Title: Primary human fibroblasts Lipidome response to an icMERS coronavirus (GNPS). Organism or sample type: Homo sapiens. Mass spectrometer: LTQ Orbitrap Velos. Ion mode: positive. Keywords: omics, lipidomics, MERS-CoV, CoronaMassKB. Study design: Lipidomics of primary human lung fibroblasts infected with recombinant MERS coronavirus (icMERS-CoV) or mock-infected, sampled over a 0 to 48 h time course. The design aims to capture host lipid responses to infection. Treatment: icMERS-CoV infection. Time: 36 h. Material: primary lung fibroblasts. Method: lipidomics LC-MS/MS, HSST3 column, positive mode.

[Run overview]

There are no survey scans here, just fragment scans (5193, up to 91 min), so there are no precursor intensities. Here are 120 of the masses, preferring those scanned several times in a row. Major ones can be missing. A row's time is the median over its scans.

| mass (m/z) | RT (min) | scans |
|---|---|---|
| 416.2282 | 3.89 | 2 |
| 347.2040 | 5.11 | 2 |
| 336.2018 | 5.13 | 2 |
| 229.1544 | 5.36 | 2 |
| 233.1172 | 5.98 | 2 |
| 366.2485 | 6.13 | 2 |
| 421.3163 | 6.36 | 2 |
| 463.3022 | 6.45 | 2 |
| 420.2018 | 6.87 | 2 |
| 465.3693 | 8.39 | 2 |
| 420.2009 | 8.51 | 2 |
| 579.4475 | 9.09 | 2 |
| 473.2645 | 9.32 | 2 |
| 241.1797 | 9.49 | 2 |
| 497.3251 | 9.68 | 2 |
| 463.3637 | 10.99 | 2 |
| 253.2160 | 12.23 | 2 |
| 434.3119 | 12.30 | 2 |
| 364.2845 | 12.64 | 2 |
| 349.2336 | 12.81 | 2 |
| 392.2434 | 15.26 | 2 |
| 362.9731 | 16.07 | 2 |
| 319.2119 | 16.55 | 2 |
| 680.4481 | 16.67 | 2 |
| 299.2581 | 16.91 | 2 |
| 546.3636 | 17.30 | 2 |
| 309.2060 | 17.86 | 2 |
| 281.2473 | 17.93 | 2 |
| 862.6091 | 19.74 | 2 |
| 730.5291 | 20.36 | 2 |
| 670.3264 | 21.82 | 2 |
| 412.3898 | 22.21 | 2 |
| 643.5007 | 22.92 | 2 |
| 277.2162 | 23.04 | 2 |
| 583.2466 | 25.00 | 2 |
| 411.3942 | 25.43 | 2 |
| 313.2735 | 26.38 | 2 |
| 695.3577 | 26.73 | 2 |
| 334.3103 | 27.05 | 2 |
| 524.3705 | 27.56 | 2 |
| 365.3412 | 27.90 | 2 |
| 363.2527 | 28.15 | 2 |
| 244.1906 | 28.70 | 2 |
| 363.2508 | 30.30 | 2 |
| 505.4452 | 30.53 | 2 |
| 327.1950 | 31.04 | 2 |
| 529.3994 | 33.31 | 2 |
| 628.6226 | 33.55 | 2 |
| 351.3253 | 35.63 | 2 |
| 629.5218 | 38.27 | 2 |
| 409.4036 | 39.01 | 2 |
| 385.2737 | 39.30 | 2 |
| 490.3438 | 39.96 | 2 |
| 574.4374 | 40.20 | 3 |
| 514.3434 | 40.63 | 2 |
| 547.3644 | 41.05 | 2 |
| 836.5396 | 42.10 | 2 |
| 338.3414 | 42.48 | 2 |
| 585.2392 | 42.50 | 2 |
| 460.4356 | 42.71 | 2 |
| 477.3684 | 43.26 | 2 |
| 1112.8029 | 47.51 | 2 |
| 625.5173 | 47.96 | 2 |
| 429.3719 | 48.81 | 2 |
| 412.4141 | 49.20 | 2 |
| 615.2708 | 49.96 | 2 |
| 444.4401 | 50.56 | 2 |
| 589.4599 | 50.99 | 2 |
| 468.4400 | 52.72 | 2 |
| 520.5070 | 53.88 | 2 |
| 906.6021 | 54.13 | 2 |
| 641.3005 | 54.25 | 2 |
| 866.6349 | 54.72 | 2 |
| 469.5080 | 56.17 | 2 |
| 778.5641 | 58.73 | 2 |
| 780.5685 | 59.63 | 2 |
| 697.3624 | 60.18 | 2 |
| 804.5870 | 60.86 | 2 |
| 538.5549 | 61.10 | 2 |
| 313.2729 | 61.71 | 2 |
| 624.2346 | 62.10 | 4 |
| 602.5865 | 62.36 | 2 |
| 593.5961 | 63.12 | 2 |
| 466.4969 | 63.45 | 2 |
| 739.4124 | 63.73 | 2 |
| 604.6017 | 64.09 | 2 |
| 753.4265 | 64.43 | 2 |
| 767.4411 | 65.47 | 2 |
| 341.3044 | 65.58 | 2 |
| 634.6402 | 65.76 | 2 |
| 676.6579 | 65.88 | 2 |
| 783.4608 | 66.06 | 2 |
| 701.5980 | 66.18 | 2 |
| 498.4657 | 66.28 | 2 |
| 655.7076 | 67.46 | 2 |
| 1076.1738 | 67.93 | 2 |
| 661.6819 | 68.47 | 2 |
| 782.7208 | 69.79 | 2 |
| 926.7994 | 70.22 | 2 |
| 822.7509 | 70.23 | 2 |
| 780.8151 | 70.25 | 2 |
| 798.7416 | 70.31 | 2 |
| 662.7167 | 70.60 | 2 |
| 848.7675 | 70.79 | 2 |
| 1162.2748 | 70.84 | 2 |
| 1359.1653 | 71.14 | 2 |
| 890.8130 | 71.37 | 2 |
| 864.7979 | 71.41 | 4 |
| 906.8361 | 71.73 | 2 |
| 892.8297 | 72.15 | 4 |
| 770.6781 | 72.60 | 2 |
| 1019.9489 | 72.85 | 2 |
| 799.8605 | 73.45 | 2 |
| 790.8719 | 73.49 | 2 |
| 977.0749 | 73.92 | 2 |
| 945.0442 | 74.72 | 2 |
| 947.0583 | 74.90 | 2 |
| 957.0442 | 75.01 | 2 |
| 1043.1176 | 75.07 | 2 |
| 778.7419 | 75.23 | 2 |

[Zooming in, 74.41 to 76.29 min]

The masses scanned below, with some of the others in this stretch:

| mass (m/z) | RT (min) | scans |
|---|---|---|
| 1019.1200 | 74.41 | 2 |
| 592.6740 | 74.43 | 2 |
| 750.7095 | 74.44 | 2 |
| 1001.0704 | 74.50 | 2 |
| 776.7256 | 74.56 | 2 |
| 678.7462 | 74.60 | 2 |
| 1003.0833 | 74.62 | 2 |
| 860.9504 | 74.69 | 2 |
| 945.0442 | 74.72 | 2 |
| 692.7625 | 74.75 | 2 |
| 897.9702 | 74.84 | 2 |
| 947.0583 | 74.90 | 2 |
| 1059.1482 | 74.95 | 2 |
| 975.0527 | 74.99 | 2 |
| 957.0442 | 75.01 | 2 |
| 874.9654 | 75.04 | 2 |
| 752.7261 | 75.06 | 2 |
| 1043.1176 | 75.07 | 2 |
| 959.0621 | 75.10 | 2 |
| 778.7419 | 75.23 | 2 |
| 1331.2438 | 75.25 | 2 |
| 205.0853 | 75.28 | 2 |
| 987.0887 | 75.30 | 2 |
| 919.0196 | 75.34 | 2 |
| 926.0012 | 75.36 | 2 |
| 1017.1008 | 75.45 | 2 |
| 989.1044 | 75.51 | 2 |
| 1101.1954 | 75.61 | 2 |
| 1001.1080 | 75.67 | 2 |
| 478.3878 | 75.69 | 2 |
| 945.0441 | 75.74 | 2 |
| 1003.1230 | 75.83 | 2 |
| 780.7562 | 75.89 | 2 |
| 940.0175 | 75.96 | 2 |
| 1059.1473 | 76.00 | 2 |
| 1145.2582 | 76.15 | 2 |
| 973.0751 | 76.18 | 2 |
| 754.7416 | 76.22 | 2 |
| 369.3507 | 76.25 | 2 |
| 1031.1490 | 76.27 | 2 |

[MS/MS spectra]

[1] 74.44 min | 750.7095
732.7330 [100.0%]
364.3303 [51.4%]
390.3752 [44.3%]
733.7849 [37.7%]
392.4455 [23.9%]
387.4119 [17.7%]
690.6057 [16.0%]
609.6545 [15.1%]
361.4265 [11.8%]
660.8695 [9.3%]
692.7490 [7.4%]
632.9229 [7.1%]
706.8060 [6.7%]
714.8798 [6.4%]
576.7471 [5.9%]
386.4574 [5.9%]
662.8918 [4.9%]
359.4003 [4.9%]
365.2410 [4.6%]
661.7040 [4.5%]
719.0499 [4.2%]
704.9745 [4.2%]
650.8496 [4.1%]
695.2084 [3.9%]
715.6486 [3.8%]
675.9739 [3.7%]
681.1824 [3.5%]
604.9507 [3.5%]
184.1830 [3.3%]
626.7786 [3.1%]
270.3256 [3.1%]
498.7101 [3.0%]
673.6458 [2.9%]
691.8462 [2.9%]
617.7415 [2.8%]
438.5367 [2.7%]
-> Assigned product ions: 609.6545 C41H85O2+, 390.3752 C26H48NO+. Best ion formula, uncertain: C51H92NO2+.

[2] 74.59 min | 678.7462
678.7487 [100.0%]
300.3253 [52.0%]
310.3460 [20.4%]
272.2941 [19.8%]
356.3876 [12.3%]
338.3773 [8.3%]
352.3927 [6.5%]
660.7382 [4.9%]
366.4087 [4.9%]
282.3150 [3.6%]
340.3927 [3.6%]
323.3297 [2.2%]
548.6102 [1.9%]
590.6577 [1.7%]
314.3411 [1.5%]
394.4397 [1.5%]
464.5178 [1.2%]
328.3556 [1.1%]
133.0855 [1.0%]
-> Ranked ion formulas (unconfirmed): C46H96NO+, score 0.53. Assuming C46H96NO+: assigned product ions: 310.3460 C21H44N+, 300.3253 C19H42NO+. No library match.

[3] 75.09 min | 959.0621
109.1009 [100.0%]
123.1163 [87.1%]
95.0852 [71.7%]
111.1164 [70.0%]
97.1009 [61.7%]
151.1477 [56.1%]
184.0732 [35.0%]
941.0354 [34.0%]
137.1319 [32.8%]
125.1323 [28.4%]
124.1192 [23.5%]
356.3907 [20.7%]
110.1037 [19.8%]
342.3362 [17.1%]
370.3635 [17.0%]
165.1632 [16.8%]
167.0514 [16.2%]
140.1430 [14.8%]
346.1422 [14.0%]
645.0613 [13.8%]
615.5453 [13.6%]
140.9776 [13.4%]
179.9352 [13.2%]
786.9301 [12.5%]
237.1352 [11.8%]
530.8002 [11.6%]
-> Small ions: 123.1163 C9H15+, 111.1164 C8H15+, 109.1009 C8H13+, 97.1009 C7H13+, 95.0852 C7H11+. No formula scored well. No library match.

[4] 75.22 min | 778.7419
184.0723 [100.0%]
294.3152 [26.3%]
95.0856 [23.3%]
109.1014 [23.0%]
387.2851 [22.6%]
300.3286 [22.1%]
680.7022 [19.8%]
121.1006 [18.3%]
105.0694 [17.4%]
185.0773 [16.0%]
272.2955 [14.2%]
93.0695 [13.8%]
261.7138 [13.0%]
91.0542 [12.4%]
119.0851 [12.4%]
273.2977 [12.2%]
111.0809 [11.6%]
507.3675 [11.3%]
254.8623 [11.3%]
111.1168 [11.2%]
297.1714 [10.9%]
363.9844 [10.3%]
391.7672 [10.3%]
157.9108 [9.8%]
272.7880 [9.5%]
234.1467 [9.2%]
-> Small ions: 121.1006 C9H13+, 109.1014 C8H13+, 105.0694 C8H9+, 95.0856 C7H11+, 93.0695 C7H9+. No formula scored well. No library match.

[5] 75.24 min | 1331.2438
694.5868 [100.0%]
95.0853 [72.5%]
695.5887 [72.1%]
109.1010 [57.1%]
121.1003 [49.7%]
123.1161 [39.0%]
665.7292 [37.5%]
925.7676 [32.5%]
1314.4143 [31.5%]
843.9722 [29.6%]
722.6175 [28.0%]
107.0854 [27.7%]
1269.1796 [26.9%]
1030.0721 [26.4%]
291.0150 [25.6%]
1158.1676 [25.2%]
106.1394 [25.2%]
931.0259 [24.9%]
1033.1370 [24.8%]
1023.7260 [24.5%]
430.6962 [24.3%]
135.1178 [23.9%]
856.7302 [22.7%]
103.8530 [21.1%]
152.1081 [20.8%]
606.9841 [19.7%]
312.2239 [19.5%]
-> Small ions: 135.1178 C10H15+, 123.1161 C9H15+, 109.1010 C8H13+, 107.0854 C8H11+, 95.0853 C7H11+. No formula scored well. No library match.

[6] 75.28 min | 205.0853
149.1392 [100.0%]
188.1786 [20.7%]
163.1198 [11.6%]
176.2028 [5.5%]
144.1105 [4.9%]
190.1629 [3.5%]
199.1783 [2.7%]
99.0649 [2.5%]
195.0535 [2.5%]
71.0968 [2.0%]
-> Best ion formula, uncertain: C12H13O3+. This scan alone may not settle the call. Some main peaks are unassigned, so the spectrum may be mixed.

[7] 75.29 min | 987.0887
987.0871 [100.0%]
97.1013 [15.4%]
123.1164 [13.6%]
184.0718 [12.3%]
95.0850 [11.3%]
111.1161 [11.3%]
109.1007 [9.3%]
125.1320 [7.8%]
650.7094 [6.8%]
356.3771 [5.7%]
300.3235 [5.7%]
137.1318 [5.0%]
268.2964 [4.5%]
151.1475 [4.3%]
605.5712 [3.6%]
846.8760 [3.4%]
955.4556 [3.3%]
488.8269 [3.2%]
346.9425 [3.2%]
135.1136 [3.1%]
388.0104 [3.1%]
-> Small ions: 123.1164 C9H15+, 111.1161 C8H15+, 109.1007 C8H13+, 97.1013 C7H13+, 95.0850 C7H11+. No formula scored well. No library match.

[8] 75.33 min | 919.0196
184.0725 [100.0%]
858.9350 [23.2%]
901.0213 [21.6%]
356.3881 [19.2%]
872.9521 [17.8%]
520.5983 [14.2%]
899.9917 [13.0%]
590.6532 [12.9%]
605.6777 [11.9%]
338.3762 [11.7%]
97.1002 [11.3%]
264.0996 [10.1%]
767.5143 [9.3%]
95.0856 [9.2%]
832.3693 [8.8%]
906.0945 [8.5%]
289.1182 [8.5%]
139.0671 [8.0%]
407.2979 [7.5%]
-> Small ions: 97.1002 C7H13+, 95.0856 C7H11+. No formula scored well. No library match.

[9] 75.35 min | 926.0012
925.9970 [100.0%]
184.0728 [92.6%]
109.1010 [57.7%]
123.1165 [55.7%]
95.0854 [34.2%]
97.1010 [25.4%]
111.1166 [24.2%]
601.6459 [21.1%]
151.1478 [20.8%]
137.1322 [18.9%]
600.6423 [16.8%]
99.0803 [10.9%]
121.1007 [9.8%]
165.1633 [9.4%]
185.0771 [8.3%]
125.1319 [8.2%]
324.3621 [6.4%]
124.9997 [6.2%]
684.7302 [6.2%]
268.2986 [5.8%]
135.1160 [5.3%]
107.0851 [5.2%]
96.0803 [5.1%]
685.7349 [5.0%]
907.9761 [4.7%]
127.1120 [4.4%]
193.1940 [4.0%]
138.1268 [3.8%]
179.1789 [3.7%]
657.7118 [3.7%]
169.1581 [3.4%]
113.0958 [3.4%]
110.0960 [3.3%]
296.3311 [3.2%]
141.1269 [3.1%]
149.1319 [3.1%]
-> Small ions: 123.1165 C9H15+, 111.1166 C8H15+, 109.1010 C8H13+, 97.1010 C7H13+, 95.0854 C7H11+. No formula scored well. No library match.

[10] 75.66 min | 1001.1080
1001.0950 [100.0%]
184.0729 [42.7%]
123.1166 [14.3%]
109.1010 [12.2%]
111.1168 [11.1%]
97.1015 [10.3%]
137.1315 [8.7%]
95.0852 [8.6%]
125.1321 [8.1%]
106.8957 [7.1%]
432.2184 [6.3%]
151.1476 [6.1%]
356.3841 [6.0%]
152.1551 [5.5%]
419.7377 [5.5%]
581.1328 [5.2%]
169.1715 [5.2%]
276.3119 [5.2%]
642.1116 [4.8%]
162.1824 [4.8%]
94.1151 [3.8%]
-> Small ions: 123.1166 C9H15+, 111.1168 C8H15+, 109.1010 C8H13+, 97.1015 C7H13+, 95.0852 C7H11+. No formula scored well. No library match.

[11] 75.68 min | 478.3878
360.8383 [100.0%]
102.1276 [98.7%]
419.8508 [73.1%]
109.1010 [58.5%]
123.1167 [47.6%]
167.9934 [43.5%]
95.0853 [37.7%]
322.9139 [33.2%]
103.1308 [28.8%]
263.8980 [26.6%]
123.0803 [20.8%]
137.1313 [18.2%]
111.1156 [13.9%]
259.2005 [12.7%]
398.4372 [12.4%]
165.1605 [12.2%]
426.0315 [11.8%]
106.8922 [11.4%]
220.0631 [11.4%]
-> Best ion formula, uncertain: C29H52NO4+. This scan alone may not settle the call.

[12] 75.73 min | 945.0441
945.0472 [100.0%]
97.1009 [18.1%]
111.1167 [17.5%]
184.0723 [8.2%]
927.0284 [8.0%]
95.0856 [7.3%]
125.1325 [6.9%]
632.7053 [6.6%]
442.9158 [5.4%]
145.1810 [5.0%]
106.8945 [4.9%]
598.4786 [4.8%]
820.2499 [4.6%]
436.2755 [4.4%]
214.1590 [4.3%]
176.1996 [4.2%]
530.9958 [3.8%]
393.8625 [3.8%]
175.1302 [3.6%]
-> Precursor loses H2O to 927.0284. Small ions: 125.1325 C9H17+, 111.1167 C8H15+, 97.1009 C7H13+, 95.0856 C7H11+. No formula scored well. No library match.

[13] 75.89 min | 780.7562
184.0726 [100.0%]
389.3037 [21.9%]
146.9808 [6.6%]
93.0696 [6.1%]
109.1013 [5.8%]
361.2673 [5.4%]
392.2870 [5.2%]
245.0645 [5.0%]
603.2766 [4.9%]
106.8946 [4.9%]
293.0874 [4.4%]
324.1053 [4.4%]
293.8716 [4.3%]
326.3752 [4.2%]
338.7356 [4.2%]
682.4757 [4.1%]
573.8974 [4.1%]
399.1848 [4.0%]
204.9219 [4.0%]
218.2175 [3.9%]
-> Small ions: 109.1013 C8H13+, 93.0696 C7H9+. No formula scored well. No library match.

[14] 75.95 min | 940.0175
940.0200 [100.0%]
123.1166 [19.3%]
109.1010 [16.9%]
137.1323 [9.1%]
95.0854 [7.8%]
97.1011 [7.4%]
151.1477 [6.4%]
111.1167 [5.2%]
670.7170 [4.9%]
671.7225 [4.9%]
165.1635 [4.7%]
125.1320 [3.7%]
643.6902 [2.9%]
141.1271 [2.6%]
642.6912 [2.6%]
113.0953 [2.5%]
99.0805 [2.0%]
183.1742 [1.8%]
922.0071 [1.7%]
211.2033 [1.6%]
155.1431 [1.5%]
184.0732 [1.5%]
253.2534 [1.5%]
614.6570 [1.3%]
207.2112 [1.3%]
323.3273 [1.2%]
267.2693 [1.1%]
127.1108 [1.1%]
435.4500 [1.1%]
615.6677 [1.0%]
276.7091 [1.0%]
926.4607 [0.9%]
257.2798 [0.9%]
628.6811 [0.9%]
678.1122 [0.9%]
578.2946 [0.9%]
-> Small ions: 137.1323 C10H17+, 123.1166 C9H15+, 109.1010 C8H13+, 97.1011 C7H13+, 95.0854 C7H11+. No formula scored well. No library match.

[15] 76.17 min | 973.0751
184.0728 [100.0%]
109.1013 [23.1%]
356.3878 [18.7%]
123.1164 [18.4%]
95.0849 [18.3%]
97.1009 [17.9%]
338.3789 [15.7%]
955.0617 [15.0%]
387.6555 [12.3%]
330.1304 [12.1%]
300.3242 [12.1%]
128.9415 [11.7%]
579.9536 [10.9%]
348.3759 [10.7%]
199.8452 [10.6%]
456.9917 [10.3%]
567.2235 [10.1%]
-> Precursor loses H2O to 955.0617. Small ions: 123.1164 C9H15+, 109.1013 C8H13+, 97.1009 C7H13+, 95.0849 C7H11+. No formula scored well. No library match.

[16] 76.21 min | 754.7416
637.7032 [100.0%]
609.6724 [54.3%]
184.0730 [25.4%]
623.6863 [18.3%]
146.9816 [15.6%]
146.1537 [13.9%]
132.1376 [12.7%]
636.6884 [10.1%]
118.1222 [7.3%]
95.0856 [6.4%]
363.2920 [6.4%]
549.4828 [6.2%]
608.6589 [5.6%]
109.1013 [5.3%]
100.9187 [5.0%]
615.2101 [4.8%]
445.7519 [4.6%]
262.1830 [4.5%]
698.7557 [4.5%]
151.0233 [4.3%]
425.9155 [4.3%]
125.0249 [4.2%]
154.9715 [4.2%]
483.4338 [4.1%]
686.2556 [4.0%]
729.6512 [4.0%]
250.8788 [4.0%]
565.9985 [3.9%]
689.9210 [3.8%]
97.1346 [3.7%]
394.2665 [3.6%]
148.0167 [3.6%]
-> Small ions: 146.1537 C8H20NO+, 132.1376 C7H18NO+, 118.1222 C6H16NO+, 109.1013 C8H13+, 95.0856 C7H11+. No formula scored well. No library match.

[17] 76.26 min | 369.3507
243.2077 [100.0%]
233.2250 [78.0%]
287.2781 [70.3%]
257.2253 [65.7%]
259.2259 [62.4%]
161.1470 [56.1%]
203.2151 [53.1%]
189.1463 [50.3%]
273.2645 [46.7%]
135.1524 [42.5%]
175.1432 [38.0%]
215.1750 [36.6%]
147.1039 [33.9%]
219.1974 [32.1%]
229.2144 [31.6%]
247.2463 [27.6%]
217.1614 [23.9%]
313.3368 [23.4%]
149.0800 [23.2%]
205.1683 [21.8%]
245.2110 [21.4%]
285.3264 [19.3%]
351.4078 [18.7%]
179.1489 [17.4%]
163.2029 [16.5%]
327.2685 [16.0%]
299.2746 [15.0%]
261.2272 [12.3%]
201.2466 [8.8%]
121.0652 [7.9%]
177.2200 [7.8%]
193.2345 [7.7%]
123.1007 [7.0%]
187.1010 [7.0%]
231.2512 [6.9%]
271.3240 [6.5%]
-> Fragment formulas: 299.2746 C22H35+, 257.2253 C19H29+, 233.2250 C17H29+. Best ion formula, uncertain: C27H45+. Some main peaks are unassigned, so the spectrum may be mixed.

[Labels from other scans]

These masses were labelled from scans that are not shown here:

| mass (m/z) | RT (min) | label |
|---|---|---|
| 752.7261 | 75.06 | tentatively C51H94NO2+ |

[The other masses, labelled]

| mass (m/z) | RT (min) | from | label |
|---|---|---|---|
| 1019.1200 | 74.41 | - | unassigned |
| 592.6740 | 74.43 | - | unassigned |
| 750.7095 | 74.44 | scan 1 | tentatively C51H92NO2+ |
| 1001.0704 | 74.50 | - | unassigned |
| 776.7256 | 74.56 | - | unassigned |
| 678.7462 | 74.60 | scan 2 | unassigned |
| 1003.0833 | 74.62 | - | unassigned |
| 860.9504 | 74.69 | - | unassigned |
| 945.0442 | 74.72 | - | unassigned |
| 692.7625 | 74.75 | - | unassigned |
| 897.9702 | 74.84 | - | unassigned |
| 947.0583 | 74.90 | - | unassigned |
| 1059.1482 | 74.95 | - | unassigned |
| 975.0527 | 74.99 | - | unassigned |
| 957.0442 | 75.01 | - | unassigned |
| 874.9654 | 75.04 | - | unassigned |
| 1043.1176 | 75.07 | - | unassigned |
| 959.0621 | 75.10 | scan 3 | unassigned |
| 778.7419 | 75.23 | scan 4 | unassigned |
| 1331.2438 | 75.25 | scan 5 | unassigned |
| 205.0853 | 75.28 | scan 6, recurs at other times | tentatively C12H13O3+ (the spectrum may be mixed) (perhaps background, or a peak's tail) |
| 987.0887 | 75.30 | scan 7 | unassigned |
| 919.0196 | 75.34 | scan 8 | unassigned |
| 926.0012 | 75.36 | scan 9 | unassigned |
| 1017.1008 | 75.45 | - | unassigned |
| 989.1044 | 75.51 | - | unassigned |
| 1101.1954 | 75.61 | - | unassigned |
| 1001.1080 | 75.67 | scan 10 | unassigned |
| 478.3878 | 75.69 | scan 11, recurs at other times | tentatively C29H52NO4+ (perhaps background, or a peak's tail) |
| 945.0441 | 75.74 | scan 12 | unassigned |
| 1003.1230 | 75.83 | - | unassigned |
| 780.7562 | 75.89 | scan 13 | unassigned |
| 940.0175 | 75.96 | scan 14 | unassigned |
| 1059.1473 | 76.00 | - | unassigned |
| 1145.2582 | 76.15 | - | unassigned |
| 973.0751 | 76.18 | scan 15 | unassigned |
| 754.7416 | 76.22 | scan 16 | unassigned |
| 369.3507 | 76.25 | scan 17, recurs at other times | tentatively C27H45+ (the spectrum may be mixed) (perhaps background, or a peak's tail) |
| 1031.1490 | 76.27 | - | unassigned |